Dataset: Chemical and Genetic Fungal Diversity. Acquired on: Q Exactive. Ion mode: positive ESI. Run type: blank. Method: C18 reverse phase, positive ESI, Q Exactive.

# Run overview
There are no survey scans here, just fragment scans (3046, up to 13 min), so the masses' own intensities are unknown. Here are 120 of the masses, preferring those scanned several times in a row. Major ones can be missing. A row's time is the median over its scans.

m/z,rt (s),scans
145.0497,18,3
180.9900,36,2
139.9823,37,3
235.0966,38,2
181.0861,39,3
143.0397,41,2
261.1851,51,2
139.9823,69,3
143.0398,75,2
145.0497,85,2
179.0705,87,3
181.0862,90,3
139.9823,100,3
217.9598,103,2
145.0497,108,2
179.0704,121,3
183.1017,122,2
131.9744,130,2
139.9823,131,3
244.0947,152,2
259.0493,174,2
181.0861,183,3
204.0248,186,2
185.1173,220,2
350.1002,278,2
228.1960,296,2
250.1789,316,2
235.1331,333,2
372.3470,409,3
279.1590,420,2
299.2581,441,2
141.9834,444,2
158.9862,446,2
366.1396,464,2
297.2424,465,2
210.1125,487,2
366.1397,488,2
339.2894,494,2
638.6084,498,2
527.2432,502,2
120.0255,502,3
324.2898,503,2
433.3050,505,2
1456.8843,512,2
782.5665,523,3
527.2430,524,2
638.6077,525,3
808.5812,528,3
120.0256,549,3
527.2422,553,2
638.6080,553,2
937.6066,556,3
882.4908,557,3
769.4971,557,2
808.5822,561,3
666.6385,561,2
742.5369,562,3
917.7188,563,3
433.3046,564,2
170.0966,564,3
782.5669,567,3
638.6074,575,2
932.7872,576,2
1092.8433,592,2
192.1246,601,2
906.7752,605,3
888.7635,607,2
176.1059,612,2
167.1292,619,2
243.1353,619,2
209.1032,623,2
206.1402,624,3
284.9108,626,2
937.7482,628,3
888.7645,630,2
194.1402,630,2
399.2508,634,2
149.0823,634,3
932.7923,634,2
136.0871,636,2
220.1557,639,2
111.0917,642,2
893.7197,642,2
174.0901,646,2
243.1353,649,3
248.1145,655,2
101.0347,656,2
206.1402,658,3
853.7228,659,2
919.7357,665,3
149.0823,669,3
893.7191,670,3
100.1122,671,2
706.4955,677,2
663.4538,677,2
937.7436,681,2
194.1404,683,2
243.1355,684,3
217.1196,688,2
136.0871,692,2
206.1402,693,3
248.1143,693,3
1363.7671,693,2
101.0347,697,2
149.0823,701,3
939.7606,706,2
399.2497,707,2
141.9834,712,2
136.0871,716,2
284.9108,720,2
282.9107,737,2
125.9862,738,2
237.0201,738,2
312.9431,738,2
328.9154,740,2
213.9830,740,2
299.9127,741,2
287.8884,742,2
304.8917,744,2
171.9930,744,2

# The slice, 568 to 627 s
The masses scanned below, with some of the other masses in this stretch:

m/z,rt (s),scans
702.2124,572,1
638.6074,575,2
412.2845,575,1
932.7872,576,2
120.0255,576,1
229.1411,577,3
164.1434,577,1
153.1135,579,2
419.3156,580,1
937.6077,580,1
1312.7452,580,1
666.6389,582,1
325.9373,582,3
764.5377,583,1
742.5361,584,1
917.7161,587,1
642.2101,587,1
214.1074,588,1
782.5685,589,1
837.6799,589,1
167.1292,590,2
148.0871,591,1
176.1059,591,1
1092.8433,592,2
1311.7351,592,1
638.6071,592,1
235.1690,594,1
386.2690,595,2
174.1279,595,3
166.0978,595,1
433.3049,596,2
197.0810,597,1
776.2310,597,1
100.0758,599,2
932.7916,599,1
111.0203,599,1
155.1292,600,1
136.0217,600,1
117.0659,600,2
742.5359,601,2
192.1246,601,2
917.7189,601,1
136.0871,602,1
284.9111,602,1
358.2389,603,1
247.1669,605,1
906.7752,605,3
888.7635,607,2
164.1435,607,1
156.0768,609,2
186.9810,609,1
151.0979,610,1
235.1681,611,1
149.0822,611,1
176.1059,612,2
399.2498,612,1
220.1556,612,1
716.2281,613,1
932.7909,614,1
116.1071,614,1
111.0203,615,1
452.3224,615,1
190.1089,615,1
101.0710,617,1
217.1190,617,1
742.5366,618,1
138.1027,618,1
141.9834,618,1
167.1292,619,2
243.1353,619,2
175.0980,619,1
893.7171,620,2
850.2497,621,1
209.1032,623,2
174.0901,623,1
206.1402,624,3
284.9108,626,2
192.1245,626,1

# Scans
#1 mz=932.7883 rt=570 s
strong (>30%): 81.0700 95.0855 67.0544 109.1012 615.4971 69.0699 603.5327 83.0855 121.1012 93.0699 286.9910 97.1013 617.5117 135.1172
Small ions: 135.1172 C10H15+, 121.1012 C9H13+, 109.1012 C8H13+, 97.1013 C7H13+, 95.0855 C7H11+, 93.0699 C7H9+, 83.0855 C6H11+, 81.0700 C6H9+, 69.0699 C5H9+, 67.0544 C5H7+.

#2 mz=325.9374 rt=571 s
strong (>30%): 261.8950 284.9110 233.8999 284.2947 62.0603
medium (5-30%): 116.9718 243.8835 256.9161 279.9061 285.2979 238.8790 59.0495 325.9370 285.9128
Likely inorganic or metal-containing ion. Confidence 0.80.

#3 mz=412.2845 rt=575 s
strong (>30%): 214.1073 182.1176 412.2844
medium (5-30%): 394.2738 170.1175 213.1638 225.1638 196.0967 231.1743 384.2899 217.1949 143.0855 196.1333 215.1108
Composition C26H38NO3+; not identified further. Confidence 0.99.
Annotated peaks:
  m/z 412.2844 C26H38NO3+ (precursor)
  m/z 394.2738 C26H36NO2+ (H2O lost)
  m/z 384.2899 C25H38NO2+ (CO lost)
  m/z 231.1743 C16H23O+ (C10H15NO2 lost)
  m/z 225.1638 C17H21+ (C9H17NO3 lost)
  m/z 217.1949 C16H25+ (C10H13NO3 lost)
  m/z 213.1638 C16H21+ (C10H17NO3 lost)
  m/z 196.1333 C11H18NO2+
  m/z 196.0967 C10H14NO3+
  m/z 182.1176 C10H16NO2+
  m/z 170.1175 C9H16NO2+
  m/z 143.0855 C11H11+

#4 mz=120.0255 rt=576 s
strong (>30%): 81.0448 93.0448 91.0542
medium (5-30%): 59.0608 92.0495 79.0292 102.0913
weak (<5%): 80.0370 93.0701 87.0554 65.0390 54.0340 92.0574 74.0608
No confident match or formula.

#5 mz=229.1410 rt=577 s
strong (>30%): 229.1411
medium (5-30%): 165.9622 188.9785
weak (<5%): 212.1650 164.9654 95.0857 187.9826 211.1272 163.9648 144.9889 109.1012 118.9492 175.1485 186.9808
Best ion formula, uncertain: C10H22NaO4+. Possibly formed in the source.

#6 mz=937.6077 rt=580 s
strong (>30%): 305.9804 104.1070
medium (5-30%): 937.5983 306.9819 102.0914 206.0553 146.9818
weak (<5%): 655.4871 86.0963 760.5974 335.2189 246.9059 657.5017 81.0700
Small ions: 104.1070 C5H14NO+, 102.0914 C5H12NO+. Possible markers: 104.1070 (choline).

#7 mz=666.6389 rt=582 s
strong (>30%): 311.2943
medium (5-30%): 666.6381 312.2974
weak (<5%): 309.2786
Best ion formula, uncertain: C42H84NO4+. Confidence 0.64.
Annotated peaks:
  m/z 666.6381 C42H84NO4+ (precursor)
  m/z 311.2943 C20H39O2+

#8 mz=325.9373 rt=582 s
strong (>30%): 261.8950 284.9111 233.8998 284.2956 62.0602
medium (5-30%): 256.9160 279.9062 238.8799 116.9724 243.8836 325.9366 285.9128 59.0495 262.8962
Likely inorganic or metal-containing ion. Confidence 0.80.

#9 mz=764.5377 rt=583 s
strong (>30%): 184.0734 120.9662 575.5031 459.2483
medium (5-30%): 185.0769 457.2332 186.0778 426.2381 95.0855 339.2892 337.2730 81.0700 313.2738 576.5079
Small ions: 95.0855 C7H11+, 81.0700 C6H9+.

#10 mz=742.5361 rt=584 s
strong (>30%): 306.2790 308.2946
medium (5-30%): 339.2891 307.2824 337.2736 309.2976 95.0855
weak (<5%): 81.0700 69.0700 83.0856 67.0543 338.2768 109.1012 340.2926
Tentatively LNAPE 18:1/N-18:2, CCCCCC=CCC=CCCCCCCCC(=O)NCCOP(=O)(O)OCC(O)COC(=O)CCCCCCCC=CCCCCCCCC or a related isomer (C41H76NO8P, [M+H]+). Confidence 0.56.
Annotated peaks:
  m/z 339.2891 C21H39O3+
  m/z 337.2736 C21H37O3+
  m/z 308.2946 C20H38NO+
  m/z 306.2790 C20H36NO+
  m/z 95.0855 C7H11+
  m/z 81.0700 C6H9+
  m/z 69.0700 C5H9+

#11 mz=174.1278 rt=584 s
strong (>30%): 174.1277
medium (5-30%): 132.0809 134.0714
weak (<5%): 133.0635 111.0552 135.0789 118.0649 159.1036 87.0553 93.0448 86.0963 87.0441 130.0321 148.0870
Composition C12H16N+; not identified further. This scan alone may not settle the call.

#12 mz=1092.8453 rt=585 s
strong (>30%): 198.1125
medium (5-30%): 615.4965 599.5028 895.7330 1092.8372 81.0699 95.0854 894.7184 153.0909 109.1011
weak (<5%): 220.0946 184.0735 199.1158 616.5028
Small ions: 109.1011 C8H13+, 95.0854 C7H11+, 81.0699 C6H9+.

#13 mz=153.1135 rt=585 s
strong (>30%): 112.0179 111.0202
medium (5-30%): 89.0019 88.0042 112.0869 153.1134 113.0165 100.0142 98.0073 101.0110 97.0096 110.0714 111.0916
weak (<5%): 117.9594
Composition C7H13N4+; not identified further. This scan alone may not settle the call. Much of the strong signal is not assigned to this ion.

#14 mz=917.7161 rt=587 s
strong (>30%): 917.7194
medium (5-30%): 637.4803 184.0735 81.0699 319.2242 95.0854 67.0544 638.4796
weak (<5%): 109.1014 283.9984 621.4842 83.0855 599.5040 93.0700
Small ions: 109.1014 C8H13+, 95.0854 C7H11+, 93.0700 C7H9+, 83.0855 C6H11+, 81.0699 C6H9+, 67.0544 C5H7+.

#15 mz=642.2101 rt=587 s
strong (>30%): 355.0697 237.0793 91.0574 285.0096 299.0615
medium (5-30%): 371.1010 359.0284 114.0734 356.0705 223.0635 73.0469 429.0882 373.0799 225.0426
Likely siloxane background ion. Confidence 0.95.

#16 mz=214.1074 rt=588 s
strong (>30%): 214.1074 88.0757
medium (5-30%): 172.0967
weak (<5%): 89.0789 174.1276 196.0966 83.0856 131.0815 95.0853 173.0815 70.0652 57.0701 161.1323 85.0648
Best ion formula, uncertain: C10H16NO4+. Confidence 0.63.
Annotated peaks:
  m/z 214.1074 C10H16NO4+ (precursor)
  m/z 196.0966 C10H14NO3+ (H2O lost)
  m/z 173.0815 C8H13O4+ (C2H3N lost)
  m/z 172.0967 C8H14NO3+ (C2H2O lost)
  m/z 95.0853 C7H11+ (C3H5NO4 lost)
  m/z 88.0757 C4H10NO+ (C6H6O3 lost)
  m/z 85.0648 C5H9O+ (C5H7NO3 lost)
  m/z 83.0856 C6H11+ (C4H5NO4 lost)
  m/z 70.0652 C4H8N+ (C6H8O4 lost)
  m/z 57.0701 C4H9+ (C6H7NO4 lost)

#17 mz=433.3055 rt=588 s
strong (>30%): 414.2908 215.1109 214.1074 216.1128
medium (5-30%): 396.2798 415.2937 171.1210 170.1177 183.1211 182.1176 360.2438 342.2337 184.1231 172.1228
Best ion formula, uncertain: C25H41N2O4+. Another ion of the same compound would help confirm this.

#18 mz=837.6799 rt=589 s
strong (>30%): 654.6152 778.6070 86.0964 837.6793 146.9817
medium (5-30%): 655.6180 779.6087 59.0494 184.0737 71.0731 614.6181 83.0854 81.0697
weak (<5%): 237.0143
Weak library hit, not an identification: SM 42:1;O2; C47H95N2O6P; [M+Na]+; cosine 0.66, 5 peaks. Neutral losses: C3H9N to 778.6070. Small ions: 86.0964 C5H12N+, 83.0854 C6H11+, 81.0697 C6H9+, 59.0494 C3H7O+.

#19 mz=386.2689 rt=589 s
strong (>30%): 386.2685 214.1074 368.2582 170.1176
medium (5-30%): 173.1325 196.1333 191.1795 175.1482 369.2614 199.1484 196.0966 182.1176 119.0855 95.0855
Likely formula C24H35NO3 ([M+H]+, ion C24H36NO3+). Confidence 0.92.
Annotated peaks:
  m/z 386.2685 C24H36NO3+ (precursor)
  m/z 368.2582 C24H34NO2+ (H2O lost)
  m/z 199.1484 C15H19+ (C9H17NO3 lost)
  m/z 196.1333 C11H18NO2+ (C13H18O lost)
  m/z 196.0966 C10H14NO3+ (C14H22 lost)
  m/z 191.1795 C14H23+ (C10H13NO3 lost)
  m/z 182.1176 C10H16NO2+
  m/z 175.1482 C13H19+
  m/z 173.1325 C13H17+
  m/z 170.1176 C9H16NO2+
  m/z 119.0855 C9H11+
  m/z 95.0855 C7H11+

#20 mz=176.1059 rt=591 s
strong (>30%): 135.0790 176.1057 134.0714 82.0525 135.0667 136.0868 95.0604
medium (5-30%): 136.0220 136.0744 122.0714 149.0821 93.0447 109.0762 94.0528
Small ions: 149.0821 C7H9N4+, 136.0868 C7H10N3+, 135.0667 C6H7N4+, 134.0714 C7H8N3+, 122.0714 C6H8N3+, 109.0762 C6H9N2+.

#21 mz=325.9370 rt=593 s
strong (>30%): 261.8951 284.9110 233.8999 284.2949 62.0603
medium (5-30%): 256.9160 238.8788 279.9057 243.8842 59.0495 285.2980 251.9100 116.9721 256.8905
Likely inorganic or metal-containing ion. Confidence 0.80.

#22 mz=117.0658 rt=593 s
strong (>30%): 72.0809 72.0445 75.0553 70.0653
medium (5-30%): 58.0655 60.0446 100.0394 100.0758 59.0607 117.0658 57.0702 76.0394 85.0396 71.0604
Likely formula C4H8N2O2 ([M+H]+, ion C4H9N2O2+). Confidence 0.91.
Chance of each structure for C4H8N2O2 [M+H]+:
  11% CC(=O)NNC(C)=O
  4% N-Acetylglycinamide, CC(=O)NCC(N)=O
  85% something else
Annotated peaks:
  m/z 117.0658 C4H9N2O2+ (precursor)
  m/z 100.0394 C4H6NO2+ (NH3 lost)
  m/z 85.0396 C3H5N2O+ (CH4O lost)
  m/z 76.0394 C2H6NO2+ (C2H3N lost)
  m/z 75.0553 C2H7N2O+ (C2H2O lost)
  m/z 72.0445 C3H6NO+ (CH3NO lost)
  m/z 71.0604 C3H7N2+ (CH2O2 lost)
  m/z 60.0446 C2H6NO+ (C2H3NO lost)
  m/z 59.0607 C2H7N2+ (C2H2O2 lost)
  m/z 58.0655 C3H8N+ (CHNO2 lost)

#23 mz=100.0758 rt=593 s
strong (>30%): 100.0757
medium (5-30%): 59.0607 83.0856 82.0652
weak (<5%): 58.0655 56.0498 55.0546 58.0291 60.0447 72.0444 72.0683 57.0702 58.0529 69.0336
Composition C5H10NO+; not identified further.

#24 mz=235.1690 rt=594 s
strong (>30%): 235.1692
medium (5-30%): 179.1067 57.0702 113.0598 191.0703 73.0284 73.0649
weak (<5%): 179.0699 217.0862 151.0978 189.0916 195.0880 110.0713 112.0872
Tentatively 3,5-Ditert-butyl-4-hydroxybenzaldehyde, CC(C)(C)c1cc(C=O)cc(C(C)(C)C)c1O or a related isomer (C15H22O2, [M+H]+). Confidence 0.51.
Chance of each structure for C15H22O2 [M+H]+:
  35% 3,5-Ditert-butyl-4-hydroxybenzaldehyde, CC(C)(C)c1cc(C=O)cc(C(C)(C)C)c1O
  17% 3,5-Di-tert-butylsalicylaldehyde, CC(C)(C)c1cc(C=O)c(O)c(C(C)(C)C)c1
  48% something else
Annotated peaks:
  m/z 235.1692 C15H23O2+ (precursor)
  m/z 179.1067 C11H15O2+ (C4H8 lost)
  m/z 113.0598 C6H9O2+ (C9H14 lost)
  m/z 73.0649 C4H9O+ (C11H14O lost)
  m/z 73.0284 C3H5O2+ (C12H18 lost)
  m/z 57.0702 C4H9+ (C11H14O2 lost)

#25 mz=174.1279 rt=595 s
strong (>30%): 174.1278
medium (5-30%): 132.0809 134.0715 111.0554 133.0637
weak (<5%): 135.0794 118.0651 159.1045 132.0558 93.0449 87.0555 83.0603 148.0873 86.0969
Best ion formula, uncertain: C12H16N+.

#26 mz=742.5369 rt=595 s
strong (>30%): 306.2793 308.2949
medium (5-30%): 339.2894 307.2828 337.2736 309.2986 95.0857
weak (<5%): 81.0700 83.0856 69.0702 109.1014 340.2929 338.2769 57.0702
Tentatively LNAPE 18:1/N-18:2, CCCCCC=CCC=CCCCCCCCC(=O)NCCOP(=O)(O)OCC(O)COC(=O)CCCCCCCC=CCCCCCCCC or a related isomer (C41H76NO8P, [M+H]+). Confidence 0.55.
Annotated peaks:
  m/z 339.2894 C21H39O3+
  m/z 337.2736 C21H37O3+
  m/z 308.2949 C20H38NO+
  m/z 306.2793 C20H36NO+
  m/z 95.0857 C7H11+
  m/z 83.0856 C6H11+
  m/z 81.0700 C6H9+
  m/z 69.0702 C5H9+

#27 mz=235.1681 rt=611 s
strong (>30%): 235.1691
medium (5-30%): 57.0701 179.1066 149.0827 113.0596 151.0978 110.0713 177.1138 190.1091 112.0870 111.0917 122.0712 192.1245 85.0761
Neutral losses: C4H8 to 179.1066. Small ions: 151.0978 C7H11N4+, 122.0712 C6H8N3+, 113.0596 C6H9O2+, 112.0870 C5H10N3+, 110.0713 C5H8N3+, 85.0761 C4H9N2+, 57.0701 C4H9+. Possible markers: 110.0713 (histidine immonium).

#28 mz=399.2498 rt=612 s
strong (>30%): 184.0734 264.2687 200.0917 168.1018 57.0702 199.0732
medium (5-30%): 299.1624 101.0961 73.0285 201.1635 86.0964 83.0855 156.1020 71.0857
Small ions: 156.1020 C8H14NO2+, 101.0961 C6H13O+, 86.0964 C5H12N+, 83.0855 C6H11+, 73.0285 C3H5O2+, 71.0857 C5H11+, 57.0702 C4H9+.

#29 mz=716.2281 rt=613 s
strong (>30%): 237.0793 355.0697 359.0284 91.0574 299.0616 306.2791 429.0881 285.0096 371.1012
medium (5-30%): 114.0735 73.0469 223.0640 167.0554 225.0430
Likely siloxane background ion. Confidence 0.95.

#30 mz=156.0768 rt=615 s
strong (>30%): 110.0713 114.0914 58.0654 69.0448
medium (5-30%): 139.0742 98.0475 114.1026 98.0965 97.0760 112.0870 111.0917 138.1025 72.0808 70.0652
[M+H]+ of C6H9N3O2; best candidate, uncertain: histidine, NC(Cc1c[nH]cn1)C(=O)O. Confidence 0.58.
Chance of each structure for C6H9N3O2 [M+H]+:
  58% histidine, NC(Cc1c[nH]cn1)C(=O)O
  42% something else
Annotated peaks:
  m/z 139.0742 C6H9N3O+•
  m/z 112.0870 C5H10N3+ (CO2 lost)
  m/z 110.0713 C5H8N3+ (CH2O2 lost)
  m/z 97.0760 C5H9N2+ (CHNO2 lost)
  m/z 72.0808 C4H10N+ (C2N2O2 lost)
  m/z 70.0652 C4H8N+ (C2H2N2O2 lost)
  m/z 69.0448 C3H5N2+ (C3H5NO2 lost)
  m/z 58.0654 C3H8N+ (C3H2N2O2 lost)

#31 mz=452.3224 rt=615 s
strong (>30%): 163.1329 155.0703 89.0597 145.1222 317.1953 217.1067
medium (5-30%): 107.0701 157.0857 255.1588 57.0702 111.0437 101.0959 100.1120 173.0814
[M+NH4]+ of C22H42O8; best candidate, uncertain: Bis[2-(2-butoxyethoxy)ethyl] hexandioate, CCCCOCCOCCOC(=O)CCCCC(=O)OCCOCCOCCCC. Confidence 0.70.
Chance of each structure for C22H42O8 [M+NH4]+:
  70% Bis[2-(2-butoxyethoxy)ethyl] hexandioate, CCCCOCCOCCOC(=O)CCCCC(=O)OCCOCCOCCCC
  3% bis[2-(2-butoxyethoxy)ethyl] 2-propylpropanedioate, CCCCOCCOCCOC(=O)C(CCC)C(=O)OCCOCCOCCCC
  27% something else
Annotated peaks:
  m/z 217.1067 C10H17O5+
  m/z 173.0814 C8H13O4+
  m/z 163.1329 C8H19O3+
  m/z 157.0857 C8H13O3+
  m/z 155.0703 C8H11O3+
  m/z 145.1222 C8H17O2+
  m/z 111.0437 C6H7O2+
  m/z 107.0701 C4H11O3+
  m/z 101.0959 C6H13O+
  m/z 89.0597 C4H9O2+
  m/z 57.0702 C4H9+

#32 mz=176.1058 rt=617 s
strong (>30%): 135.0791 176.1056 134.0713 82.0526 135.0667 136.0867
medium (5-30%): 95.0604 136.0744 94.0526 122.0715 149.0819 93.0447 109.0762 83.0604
Small ions: 136.0867 C7H10N3+, 135.0667 C6H7N4+, 134.0713 C7H8N3+, 122.0715 C6H8N3+, 109.0762 C6H9N2+.

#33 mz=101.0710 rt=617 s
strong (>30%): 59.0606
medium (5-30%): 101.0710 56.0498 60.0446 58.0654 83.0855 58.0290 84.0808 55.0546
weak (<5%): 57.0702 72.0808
Likely formula C4H8N2O ([M+H]+, ion C4H9N2O+). Confidence 0.80.
Annotated peaks:
  m/z 101.0710 C4H9N2O+ (precursor)
  m/z 60.0446 C2H6NO+ (C2H3N lost)
  m/z 59.0606 C2H7N2+ (C2H2O lost)
  m/z 58.0654 C3H8N+ (HNCO lost)
  m/z 58.0290 C2H4NO+ (C2H5N lost)
  m/z 56.0498 C3H6N+ (CH3NO lost)

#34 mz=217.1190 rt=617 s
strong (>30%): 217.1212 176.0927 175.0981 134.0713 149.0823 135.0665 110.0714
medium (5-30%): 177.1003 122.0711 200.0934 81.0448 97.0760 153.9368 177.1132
Best ion formula, uncertain: C10H13N6+. Confidence 0.74.
Annotated peaks:
  m/z 217.1212 C10H13N6+ (precursor)
  m/z 200.0934 C10H10N5+ (NH3 lost)
  m/z 177.1003 C8H11N5+•
  m/z 176.0927 C8H10N5+ (C2H3N lost)
  m/z 175.0981 C9H11N4+ (CH2N2 lost)
  m/z 149.0823 C7H9N4+ (C3H4N2 lost)
  m/z 135.0665 C6H7N4+ (C4H6N2 lost)
  m/z 134.0713 C7H8N3+ (C3H5N3 lost)
  m/z 122.0711 C6H8N3+ (C4H5N3 lost)
  m/z 110.0714 C5H8N3+ (C5H5N3 lost)
  m/z 97.0760 C5H9N2+ (C5H4N4 lost)
  m/z 81.0448 C4H5N2+ (C6H8N4 lost)

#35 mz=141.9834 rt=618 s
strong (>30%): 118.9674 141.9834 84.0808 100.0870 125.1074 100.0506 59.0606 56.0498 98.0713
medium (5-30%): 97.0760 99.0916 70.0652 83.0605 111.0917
Not annotated.

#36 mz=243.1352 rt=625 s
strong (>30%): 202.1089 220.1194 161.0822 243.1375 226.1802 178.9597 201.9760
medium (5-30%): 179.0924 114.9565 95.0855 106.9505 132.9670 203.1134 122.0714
Small ions: 161.0822 C8H9N4+, 122.0714 C6H8N3+, 95.0855 C7H11+.

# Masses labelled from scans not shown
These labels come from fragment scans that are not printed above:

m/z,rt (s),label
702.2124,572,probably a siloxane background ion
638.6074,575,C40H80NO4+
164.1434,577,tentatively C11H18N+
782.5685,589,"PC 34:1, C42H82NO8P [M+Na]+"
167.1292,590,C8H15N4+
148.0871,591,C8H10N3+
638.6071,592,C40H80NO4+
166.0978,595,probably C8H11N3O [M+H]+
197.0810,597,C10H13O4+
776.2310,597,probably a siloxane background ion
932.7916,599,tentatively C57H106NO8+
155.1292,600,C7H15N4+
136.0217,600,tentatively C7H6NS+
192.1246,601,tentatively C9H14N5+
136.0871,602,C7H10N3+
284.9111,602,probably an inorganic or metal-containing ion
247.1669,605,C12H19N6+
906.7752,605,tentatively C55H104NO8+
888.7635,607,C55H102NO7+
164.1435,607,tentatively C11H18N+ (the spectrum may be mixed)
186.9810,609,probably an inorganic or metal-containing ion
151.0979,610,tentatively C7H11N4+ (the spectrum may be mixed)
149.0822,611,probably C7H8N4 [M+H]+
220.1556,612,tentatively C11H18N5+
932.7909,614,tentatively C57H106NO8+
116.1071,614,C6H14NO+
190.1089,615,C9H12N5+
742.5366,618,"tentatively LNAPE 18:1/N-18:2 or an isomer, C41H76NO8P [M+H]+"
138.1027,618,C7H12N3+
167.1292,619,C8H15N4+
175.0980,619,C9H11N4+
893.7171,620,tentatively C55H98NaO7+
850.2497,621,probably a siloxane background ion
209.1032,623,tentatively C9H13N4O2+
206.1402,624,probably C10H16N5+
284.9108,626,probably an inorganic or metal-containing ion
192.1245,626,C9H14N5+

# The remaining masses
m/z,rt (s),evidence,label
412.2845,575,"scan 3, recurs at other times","C26H38NO3+ (perhaps background, or a peak's tail)"
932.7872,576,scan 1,unassigned
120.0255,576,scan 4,unassigned
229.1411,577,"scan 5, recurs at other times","tentatively C10H22NaO4+ (perhaps background, or a peak's tail)"
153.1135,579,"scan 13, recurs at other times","probably C7H13N4+ (the spectrum may be mixed) (perhaps background, or a peak's tail)"
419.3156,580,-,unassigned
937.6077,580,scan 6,unassigned
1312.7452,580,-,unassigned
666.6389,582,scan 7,tentatively C42H84NO4+
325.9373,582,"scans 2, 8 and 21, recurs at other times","probably an inorganic or metal-containing ion (perhaps background, or a peak's tail)"
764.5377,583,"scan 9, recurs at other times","unassigned (perhaps background, or a peak's tail)"
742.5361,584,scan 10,"tentatively LNAPE 18:1/N-18:2 or an isomer, C41H76NO8P [M+H]+"
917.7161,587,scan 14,unassigned
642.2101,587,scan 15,probably a siloxane background ion
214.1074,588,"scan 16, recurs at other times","tentatively C10H16NO4+ (perhaps background, or a peak's tail)"
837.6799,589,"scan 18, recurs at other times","unassigned (perhaps background, or a peak's tail)"
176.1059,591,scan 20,unassigned
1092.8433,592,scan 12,unassigned
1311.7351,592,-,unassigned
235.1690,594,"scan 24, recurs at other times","tentatively 3,5-Ditert-butyl-4-hydroxybenzaldehyde or an isomer, C15H22O2 [M+H]+, usually a lab contaminant (perhaps background, or a peak's tail)"
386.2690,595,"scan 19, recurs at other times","probably C24H35NO3 [M+H]+ (perhaps background, or a peak's tail)"
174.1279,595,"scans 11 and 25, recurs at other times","probably C12H16N+ (perhaps background, or a peak's tail)"
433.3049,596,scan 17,tentatively C25H41N2O4+
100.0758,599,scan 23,probably C5H10NO+
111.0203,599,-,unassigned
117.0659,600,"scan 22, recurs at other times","probably C4H8N2O2 [M+H]+ (perhaps background, or a peak's tail)"
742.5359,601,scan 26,"tentatively LNAPE 18:1/N-18:2 or an isomer, C41H76NO8P [M+H]+"
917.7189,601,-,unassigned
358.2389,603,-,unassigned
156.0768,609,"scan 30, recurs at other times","tentatively histidine, C6H9N3O2 [M+H]+ (perhaps background, or a peak's tail)"
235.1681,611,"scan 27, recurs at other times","unassigned (perhaps background, or a peak's tail)"
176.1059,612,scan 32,unassigned
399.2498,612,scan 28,unassigned
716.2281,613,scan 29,probably a siloxane background ion
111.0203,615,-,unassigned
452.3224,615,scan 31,"tentatively Bis[2-(2-butoxyethoxy)ethyl] hexandioate, C22H42O8 [M+NH4]+, usually a lab contaminant"
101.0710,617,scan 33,probably C4H8N2O [M+H]+
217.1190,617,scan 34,tentatively C10H13N6+
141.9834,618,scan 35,unassigned
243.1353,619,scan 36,unassigned
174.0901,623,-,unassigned